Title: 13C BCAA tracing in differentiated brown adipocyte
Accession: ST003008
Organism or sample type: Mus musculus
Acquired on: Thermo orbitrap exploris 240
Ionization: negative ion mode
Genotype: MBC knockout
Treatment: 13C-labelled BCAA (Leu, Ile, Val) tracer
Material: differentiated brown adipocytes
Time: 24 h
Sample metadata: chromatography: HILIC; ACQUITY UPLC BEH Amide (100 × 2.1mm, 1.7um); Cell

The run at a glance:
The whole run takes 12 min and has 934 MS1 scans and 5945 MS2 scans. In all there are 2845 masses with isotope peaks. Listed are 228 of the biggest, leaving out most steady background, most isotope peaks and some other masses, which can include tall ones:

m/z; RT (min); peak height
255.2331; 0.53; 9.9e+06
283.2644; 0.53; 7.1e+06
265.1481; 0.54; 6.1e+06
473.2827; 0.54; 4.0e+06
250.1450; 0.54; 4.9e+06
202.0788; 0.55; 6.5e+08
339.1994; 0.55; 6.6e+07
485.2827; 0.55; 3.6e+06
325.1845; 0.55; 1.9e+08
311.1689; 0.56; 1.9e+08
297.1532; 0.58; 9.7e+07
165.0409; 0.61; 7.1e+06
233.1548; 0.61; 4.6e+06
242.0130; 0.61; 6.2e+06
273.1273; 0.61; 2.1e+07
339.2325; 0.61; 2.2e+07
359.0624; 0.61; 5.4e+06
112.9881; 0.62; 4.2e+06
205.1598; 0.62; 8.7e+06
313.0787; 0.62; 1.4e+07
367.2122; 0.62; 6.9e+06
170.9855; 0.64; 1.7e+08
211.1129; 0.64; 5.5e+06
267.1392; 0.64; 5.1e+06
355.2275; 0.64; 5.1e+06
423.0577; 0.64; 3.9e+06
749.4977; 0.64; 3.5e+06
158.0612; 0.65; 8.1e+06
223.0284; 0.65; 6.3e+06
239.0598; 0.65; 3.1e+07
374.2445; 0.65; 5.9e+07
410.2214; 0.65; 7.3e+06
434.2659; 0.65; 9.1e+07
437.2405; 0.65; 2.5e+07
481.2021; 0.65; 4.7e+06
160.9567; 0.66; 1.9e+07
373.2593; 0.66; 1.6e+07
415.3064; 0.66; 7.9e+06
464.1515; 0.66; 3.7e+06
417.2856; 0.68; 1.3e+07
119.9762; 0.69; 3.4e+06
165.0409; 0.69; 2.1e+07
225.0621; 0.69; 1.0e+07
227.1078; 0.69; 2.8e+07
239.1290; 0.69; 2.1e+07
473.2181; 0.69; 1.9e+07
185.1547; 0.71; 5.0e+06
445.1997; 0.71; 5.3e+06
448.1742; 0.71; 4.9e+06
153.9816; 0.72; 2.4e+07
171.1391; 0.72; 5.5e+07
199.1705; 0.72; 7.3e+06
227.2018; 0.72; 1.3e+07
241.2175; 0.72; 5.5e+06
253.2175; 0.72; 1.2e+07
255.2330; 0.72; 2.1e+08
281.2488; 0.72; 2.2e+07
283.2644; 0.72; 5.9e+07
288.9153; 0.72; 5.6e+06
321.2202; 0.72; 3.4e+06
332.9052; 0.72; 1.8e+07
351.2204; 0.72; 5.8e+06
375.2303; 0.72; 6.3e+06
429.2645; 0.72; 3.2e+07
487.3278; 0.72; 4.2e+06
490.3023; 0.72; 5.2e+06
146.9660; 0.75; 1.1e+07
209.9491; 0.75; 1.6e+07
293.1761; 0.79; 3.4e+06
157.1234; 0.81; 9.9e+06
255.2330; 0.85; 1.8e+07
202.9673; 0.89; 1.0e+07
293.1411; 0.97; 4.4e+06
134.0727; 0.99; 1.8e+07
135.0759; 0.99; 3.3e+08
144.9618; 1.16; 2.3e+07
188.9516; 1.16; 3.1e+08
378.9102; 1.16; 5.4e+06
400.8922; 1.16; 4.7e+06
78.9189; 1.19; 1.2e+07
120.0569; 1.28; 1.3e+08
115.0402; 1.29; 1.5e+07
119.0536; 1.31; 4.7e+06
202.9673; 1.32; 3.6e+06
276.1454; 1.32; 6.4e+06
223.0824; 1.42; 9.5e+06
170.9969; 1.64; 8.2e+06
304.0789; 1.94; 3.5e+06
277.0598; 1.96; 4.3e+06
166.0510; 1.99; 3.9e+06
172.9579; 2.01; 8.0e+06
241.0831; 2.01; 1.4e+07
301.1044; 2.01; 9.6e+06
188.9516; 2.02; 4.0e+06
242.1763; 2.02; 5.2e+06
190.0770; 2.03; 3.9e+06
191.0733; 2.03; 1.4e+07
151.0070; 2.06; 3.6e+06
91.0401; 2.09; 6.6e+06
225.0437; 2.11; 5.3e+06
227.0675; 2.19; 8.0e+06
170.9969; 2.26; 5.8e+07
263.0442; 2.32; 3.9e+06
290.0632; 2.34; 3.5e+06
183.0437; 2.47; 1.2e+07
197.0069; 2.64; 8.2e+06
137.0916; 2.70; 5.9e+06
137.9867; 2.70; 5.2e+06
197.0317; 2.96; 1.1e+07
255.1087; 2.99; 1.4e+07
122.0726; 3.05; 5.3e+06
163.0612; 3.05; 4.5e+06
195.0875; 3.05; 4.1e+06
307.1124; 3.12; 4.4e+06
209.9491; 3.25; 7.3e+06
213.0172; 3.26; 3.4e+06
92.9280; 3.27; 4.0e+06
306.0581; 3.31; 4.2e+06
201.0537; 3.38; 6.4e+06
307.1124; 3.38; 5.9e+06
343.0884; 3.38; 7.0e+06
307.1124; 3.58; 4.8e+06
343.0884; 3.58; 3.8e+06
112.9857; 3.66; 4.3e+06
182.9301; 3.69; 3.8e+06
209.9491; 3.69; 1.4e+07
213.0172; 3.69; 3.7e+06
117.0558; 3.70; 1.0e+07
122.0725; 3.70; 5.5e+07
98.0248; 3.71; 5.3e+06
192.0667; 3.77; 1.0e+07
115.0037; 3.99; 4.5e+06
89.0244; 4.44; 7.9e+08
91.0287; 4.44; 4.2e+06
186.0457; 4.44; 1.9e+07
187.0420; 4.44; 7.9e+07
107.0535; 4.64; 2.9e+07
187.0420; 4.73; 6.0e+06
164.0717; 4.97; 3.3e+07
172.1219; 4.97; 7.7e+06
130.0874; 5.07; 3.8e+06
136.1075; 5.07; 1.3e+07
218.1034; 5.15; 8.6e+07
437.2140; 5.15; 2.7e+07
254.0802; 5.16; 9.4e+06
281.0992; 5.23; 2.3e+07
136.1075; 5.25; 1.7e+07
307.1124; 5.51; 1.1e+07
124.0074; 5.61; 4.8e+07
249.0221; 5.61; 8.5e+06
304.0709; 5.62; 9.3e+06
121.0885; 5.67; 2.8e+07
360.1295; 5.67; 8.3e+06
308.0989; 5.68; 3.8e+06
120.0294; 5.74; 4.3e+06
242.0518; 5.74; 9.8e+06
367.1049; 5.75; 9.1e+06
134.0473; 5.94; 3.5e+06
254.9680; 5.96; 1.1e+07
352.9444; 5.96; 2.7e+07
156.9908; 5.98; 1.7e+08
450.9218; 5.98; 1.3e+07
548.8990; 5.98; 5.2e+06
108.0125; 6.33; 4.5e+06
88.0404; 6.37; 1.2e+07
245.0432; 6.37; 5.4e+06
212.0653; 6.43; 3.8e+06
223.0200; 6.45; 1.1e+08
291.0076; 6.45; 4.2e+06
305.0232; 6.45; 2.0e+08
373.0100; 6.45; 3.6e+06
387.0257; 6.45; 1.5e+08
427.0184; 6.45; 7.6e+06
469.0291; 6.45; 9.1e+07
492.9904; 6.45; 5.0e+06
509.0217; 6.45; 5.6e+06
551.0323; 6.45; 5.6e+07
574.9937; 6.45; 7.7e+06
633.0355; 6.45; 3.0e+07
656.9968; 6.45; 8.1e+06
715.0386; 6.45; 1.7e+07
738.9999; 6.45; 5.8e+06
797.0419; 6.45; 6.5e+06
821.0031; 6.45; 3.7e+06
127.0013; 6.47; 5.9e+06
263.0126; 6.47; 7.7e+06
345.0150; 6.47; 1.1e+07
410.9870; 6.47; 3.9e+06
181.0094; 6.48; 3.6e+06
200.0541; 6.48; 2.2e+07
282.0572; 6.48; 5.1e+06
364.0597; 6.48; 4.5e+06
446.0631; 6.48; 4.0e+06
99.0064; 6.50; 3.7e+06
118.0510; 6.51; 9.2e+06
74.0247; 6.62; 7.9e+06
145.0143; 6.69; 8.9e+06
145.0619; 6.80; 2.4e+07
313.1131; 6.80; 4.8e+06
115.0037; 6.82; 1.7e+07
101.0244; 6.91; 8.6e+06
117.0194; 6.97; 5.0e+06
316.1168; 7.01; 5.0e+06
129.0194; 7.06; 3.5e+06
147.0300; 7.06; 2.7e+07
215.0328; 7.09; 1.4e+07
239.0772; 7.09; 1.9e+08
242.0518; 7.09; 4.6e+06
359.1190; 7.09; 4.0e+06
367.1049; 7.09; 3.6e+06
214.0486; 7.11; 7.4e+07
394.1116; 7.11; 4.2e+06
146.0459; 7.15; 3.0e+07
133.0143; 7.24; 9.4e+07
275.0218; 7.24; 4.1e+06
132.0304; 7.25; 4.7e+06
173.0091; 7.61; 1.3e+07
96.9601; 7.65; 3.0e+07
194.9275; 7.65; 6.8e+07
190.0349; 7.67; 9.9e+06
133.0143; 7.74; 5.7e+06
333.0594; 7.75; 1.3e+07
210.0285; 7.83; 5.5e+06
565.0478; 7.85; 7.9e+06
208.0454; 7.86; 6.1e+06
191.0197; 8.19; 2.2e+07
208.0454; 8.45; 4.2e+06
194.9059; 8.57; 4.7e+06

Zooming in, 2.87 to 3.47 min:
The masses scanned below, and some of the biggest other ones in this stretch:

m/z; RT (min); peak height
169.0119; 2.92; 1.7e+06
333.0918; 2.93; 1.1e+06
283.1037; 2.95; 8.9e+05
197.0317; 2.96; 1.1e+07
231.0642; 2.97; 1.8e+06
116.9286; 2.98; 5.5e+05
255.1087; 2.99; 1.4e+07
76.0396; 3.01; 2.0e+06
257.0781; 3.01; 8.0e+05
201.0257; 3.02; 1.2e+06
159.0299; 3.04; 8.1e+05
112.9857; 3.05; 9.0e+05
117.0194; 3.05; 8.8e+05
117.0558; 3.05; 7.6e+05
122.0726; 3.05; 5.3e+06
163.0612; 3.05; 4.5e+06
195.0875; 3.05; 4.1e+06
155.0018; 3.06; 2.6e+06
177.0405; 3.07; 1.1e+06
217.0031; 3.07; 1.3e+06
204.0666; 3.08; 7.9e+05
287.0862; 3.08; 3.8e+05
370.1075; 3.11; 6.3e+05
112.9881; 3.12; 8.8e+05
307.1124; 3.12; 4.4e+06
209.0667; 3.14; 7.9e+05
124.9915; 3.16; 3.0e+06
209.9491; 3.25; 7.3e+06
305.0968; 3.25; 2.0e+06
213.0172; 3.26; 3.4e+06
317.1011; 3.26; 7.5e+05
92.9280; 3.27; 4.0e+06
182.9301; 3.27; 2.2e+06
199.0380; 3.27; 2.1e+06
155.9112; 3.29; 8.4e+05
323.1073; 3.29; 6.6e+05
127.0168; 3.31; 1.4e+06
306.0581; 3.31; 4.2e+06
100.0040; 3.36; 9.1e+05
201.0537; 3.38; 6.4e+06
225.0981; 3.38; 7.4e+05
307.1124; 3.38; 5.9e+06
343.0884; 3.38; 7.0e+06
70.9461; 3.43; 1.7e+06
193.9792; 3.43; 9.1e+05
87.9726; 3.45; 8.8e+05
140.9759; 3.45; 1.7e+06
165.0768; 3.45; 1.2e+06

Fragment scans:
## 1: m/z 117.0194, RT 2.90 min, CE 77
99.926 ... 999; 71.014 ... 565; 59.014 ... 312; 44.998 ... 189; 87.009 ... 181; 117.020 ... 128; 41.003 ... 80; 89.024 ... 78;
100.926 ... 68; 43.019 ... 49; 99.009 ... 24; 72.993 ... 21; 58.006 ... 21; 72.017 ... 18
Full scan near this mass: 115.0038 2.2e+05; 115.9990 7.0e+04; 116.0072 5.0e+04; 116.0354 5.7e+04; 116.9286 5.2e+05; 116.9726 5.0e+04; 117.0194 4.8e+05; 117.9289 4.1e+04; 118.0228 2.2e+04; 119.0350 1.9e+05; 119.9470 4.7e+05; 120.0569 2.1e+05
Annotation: Ion formula C4H5O4-; adduct and structure open. Estimated probability 0.99. The spectrum may be mixed.
Annotated peaks:
41.003 C2HO- (C2H4O3 lost)
43.019 C2H3O- (C2H2O3 lost)
44.998 CHO2- (C3H4O2 lost)
59.014 C2H3O2- (C2H2O2 lost)
71.014 C3H3O2- (CH2O2 lost)
87.009 C3H3O3- (CH2O lost)
89.024 C3H5O3- (CO lost)
117.020 C4H5O4- precursor

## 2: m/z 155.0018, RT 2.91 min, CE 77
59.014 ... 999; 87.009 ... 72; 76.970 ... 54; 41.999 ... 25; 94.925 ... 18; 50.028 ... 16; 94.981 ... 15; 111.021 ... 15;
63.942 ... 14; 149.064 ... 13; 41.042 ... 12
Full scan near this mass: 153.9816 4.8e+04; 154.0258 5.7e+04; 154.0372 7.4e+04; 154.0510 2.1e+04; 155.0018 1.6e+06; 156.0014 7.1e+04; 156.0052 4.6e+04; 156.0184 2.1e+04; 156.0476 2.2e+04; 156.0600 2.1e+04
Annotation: [M+CH3COO]- of CH4O3S; best candidate, uncertain: Methanesulfonic acid, CS(=O)(=O)O. Another ion of the same compound would help confirm this. Estimated probability 0.64.
Annotated peaks:
59.014 C2H3O2- (CH4O3S lost)
76.970 CHO2S- (C2H6O3 lost)
87.009 C3H3O3-

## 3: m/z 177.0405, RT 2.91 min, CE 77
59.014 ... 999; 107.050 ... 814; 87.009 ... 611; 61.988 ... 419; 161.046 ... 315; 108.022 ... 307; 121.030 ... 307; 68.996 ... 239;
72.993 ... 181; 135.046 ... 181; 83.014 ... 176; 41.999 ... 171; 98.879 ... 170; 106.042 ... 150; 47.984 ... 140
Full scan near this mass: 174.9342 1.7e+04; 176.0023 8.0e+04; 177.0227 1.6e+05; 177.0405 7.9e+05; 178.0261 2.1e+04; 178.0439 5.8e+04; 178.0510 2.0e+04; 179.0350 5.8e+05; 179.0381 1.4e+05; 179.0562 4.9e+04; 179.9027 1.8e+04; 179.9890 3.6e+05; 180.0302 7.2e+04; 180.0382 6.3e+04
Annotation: Ion formula C6H9O6-; adduct and structure open.

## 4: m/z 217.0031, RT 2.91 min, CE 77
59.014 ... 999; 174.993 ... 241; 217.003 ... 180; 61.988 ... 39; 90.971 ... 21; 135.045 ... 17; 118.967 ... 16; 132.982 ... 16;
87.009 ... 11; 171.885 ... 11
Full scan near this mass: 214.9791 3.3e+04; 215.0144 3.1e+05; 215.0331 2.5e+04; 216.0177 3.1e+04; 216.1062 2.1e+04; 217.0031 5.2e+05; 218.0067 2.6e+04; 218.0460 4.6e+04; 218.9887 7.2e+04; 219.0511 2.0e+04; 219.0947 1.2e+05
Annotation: Precursor loses C2H2O to 174.993. By mass alone: 59.014 C2H3O2-. Candidate ion formulas, none certain: C4H11O6P2- 0.10.

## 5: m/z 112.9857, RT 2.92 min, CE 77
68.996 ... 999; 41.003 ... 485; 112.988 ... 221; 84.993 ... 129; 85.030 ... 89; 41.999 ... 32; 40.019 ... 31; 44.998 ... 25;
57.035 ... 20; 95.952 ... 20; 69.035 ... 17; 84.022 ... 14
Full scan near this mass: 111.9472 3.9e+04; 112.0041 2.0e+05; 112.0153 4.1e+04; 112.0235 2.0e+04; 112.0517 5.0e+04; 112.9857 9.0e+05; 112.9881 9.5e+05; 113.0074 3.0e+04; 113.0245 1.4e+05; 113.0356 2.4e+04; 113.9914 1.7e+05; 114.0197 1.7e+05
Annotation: Precursor loses CO2 to 68.996. By mass alone: 41.003 C2HO-. The spectrum may be mixed.

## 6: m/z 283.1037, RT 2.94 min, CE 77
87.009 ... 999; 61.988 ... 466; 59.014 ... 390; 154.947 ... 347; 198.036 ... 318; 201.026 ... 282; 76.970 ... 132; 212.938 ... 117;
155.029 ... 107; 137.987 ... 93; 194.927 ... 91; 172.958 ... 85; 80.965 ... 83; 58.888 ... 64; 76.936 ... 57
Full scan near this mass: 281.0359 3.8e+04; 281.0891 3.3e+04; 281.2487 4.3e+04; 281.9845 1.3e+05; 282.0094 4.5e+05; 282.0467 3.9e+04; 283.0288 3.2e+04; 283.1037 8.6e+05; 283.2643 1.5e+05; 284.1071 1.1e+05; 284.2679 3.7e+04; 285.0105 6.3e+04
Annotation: By mass alone: 87.009 C3H3O3-, 59.014 C2H3O2-.

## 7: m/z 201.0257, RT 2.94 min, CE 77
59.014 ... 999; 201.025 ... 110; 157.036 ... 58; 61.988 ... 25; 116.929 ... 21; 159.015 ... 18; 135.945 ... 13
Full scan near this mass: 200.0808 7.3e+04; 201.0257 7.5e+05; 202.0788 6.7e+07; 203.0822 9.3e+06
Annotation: Candidate ion formulas, none certain: C5H13O4S2- 0.17.

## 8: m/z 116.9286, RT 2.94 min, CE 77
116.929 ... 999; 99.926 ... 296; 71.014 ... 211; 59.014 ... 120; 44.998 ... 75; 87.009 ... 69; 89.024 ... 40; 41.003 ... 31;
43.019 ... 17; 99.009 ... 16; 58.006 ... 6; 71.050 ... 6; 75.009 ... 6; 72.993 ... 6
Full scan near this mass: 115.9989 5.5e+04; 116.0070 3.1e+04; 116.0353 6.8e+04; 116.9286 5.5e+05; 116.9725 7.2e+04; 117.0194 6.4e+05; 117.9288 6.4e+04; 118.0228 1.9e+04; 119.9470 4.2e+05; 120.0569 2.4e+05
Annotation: No confident match or formula. The spectrum may be mixed.

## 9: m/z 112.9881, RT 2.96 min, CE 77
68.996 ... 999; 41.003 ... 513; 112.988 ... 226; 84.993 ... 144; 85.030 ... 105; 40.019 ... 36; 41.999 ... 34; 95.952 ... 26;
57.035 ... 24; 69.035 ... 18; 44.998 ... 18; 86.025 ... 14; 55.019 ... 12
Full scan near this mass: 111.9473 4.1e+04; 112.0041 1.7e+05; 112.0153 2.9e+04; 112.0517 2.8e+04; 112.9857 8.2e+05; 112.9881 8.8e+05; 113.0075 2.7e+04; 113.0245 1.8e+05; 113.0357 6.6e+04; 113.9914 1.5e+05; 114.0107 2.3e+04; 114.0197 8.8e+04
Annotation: By mass alone: 41.003 C2HO-. The spectrum may be mixed.

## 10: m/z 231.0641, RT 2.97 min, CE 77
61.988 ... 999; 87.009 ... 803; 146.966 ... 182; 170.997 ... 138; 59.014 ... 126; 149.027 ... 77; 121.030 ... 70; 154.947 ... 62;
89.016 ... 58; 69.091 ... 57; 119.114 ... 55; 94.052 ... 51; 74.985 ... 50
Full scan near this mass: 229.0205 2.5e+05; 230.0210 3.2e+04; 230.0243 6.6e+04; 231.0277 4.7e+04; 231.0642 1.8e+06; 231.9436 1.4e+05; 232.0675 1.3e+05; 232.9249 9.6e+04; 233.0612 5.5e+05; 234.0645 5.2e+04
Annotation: Ion formula C7H16ClO6-; adduct and structure open. Another ion of the same compound would help confirm this. Much of the strong signal is not assigned to this ion.

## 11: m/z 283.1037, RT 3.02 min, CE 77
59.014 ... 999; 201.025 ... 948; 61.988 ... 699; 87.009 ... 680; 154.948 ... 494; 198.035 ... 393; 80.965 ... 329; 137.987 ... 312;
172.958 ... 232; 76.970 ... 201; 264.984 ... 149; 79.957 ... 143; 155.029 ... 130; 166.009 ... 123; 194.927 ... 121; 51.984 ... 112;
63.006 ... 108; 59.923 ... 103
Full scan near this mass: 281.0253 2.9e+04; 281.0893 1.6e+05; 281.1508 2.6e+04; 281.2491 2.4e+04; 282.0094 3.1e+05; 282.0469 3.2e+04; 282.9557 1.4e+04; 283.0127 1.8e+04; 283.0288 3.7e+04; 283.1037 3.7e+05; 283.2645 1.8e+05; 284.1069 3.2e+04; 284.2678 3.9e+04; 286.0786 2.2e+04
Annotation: By mass alone: 87.009 C3H3O3-, 59.014 C2H3O2-.

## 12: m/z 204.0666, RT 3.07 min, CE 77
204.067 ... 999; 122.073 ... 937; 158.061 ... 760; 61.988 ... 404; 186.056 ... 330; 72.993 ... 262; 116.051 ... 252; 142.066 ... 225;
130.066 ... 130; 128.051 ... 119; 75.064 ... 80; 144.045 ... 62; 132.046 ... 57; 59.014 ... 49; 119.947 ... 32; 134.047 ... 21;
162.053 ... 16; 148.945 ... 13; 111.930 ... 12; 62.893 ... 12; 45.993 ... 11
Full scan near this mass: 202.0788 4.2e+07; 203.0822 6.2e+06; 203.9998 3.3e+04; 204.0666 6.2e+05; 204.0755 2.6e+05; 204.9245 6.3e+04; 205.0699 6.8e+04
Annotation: Ion formula C11H10NO3-; adduct and structure open. Estimated probability 1.00. Likely class: Indoles and derivatives.
Annotated peaks:
59.014 C2H3O2-
72.993 C2HO3-
116.051 C8H6N- (C3H4O3 lost)
128.051 C9H6N- (C2H4O3 lost)
130.066 C9H8N- (C2H2O3 lost)
132.046 C8H6NO- (C3H4O2 lost)
142.066 C10H8N- (CH2O3 lost)
144.045 C9H6NO- (C2H4O2 lost)
158.061 C10H8NO- (CH2O2 lost)
186.056 C11H8NO2- (H2O lost)
204.067 C11H10NO3- precursor

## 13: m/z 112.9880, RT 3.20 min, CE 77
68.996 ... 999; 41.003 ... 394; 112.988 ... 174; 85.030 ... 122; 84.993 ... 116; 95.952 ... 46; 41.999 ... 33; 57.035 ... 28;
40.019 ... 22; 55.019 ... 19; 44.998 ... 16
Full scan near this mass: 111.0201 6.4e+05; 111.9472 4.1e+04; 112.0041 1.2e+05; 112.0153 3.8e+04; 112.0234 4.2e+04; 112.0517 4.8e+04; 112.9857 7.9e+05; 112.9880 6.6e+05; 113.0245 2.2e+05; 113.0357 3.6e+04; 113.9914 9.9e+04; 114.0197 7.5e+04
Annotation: C4HO4-; most likely C4H2O4 as [M-H]-. No structure assigned. The spectrum may be mixed.

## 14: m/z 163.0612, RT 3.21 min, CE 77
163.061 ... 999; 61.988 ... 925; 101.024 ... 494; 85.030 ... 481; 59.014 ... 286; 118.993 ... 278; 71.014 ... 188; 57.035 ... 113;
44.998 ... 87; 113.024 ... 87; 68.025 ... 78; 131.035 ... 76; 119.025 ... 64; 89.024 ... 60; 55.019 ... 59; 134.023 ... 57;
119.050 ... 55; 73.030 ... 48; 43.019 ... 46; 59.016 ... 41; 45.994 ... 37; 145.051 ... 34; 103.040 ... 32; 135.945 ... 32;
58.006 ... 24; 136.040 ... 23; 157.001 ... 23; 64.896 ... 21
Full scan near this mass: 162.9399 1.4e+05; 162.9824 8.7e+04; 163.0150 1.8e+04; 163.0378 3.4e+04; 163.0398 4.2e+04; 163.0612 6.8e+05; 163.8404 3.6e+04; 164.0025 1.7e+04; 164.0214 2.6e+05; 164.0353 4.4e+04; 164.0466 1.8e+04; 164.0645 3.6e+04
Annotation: Ion formula C6H11O5-; adduct and structure open. Estimated probability 1.00. Likely class: Organooxygen compounds.
Annotated peaks:
43.019 C2H3O-
44.998 CHO2-
55.019 C3H3O-
57.035 C3H5O-
59.014 C2H3O2-
71.014 C3H3O2- (C3H8O3 lost)
73.030 C3H5O2- (C3H6O3 lost)
85.030 C4H5O2- (C2H6O3 lost)
89.024 C3H5O3- (C3H6O2 lost)
101.024 C4H5O3- (C2H6O2 lost)
113.024 C5H5O3-
131.035 C5H7O4- (CH4O lost)
163.061 C6H11O5- precursor

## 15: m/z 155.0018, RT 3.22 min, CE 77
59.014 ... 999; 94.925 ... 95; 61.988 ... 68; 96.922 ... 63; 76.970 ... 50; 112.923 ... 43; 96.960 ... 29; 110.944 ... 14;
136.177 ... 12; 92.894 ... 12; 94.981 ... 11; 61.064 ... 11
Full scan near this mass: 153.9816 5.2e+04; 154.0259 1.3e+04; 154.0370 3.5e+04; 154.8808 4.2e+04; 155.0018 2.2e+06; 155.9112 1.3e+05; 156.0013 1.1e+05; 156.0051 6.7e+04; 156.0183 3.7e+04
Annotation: Ion formula probably C3H7O5S-. This spectrum alone may not be enough to confirm it. Estimated probability 0.84.
Chance of each structure for C3H8O5S [M-H]-:
0.45 LLQ, O=S(=O)(O)CC(O)CO
0.03 2,2-dihydroxypropane-1-sulfonic acid, CC(O)(O)CS(=O)(=O)O
0.52 none of these
Annotated peaks:
59.014 C2H3O2- (CH4O3S lost)
76.970 CHO2S- (C2H6O3 lost)

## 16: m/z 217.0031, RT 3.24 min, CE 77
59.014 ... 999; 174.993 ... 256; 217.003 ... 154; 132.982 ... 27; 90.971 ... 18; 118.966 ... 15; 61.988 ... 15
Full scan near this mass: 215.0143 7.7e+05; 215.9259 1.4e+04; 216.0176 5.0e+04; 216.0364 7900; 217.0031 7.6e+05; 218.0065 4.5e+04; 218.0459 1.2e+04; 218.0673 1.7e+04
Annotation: Precursor loses C2H2O to 174.993. By mass alone: 59.014 C2H3O2-. Candidate ion formulas, none certain: C4H11O6P2- 0.10.

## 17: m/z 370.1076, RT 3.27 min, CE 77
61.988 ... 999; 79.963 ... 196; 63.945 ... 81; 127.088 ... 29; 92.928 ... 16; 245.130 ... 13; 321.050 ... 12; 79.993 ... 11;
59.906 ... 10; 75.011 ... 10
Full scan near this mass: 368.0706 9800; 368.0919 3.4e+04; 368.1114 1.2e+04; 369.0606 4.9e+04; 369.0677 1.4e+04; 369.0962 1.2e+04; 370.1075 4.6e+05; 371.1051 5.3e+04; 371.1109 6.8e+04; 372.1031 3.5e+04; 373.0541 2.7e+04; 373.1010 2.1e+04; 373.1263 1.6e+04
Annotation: Ion formula probably C15H20N3O6S-. A better scan would help confirm this. Estimated probability 0.76.

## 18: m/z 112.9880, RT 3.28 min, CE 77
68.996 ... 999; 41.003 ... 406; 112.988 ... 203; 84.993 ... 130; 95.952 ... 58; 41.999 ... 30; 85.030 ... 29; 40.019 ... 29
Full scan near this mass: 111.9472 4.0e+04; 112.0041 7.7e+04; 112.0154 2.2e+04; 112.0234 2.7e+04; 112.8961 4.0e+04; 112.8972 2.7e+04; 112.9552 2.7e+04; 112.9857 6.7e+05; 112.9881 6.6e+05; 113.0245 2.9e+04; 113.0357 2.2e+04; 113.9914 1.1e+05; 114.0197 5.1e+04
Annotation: By mass alone: 41.003 C2HO-. The spectrum may be mixed.

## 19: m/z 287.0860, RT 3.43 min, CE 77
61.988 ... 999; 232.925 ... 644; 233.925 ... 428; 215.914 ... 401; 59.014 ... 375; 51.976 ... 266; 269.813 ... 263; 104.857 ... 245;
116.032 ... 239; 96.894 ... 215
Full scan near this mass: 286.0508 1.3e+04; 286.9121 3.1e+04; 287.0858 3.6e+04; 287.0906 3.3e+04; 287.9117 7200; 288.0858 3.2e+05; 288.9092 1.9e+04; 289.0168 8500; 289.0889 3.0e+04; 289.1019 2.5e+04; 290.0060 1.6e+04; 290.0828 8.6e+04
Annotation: Ion formula probably C15H15N2O2S-. Another ion of the same compound would help confirm this. Much of the strong signal is not assigned to this ion. The spectrum may be mixed.

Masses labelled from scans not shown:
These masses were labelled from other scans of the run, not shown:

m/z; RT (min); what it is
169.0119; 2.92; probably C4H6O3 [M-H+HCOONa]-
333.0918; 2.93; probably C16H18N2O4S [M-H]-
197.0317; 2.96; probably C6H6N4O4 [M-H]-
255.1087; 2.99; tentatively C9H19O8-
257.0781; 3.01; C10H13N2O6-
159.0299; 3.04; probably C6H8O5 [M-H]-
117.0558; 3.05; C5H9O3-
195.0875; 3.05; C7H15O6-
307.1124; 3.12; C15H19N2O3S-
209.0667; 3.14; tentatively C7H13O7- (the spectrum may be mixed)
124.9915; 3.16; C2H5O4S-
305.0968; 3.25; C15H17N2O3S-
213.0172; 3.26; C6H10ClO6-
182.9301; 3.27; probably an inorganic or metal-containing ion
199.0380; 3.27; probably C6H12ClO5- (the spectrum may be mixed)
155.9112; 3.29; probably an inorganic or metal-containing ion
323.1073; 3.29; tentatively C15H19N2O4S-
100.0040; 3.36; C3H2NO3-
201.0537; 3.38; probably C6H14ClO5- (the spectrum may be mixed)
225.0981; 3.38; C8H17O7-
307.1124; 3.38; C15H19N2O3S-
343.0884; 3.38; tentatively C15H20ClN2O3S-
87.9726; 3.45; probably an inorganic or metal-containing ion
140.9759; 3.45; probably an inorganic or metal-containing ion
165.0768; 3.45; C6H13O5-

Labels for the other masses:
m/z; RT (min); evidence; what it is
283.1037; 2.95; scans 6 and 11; unknown
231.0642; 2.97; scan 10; probably C7H16ClO6- (the spectrum may be mixed)
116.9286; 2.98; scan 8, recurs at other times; unknown (perhaps background, or a peak's tail)
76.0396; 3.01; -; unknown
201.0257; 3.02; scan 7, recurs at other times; unknown (perhaps background, or a peak's tail)
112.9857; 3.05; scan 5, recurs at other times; unknown (perhaps background, or a peak's tail)
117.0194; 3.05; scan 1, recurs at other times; C4H5O4- (the spectrum may be mixed) (perhaps background, or a peak's tail)
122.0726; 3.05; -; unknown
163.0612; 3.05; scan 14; C6H11O5-
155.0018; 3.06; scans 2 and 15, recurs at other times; tentatively Methanesulfonic acid, CH4O3S [M+CH3COO]-, usually a lab contaminant (perhaps background, or a peak's tail)
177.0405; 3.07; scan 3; probably C6H9O6-
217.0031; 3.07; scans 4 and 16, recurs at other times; unknown (perhaps background, or a peak's tail)
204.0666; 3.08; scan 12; C11H10NO3-
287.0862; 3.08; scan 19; tentatively C15H15N2O2S- (the spectrum may be mixed)
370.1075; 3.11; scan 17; tentatively C15H20N3O6S-
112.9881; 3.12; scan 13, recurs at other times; probably C4H2O4 [M-H]- (the spectrum may be mixed) (perhaps background, or a peak's tail)
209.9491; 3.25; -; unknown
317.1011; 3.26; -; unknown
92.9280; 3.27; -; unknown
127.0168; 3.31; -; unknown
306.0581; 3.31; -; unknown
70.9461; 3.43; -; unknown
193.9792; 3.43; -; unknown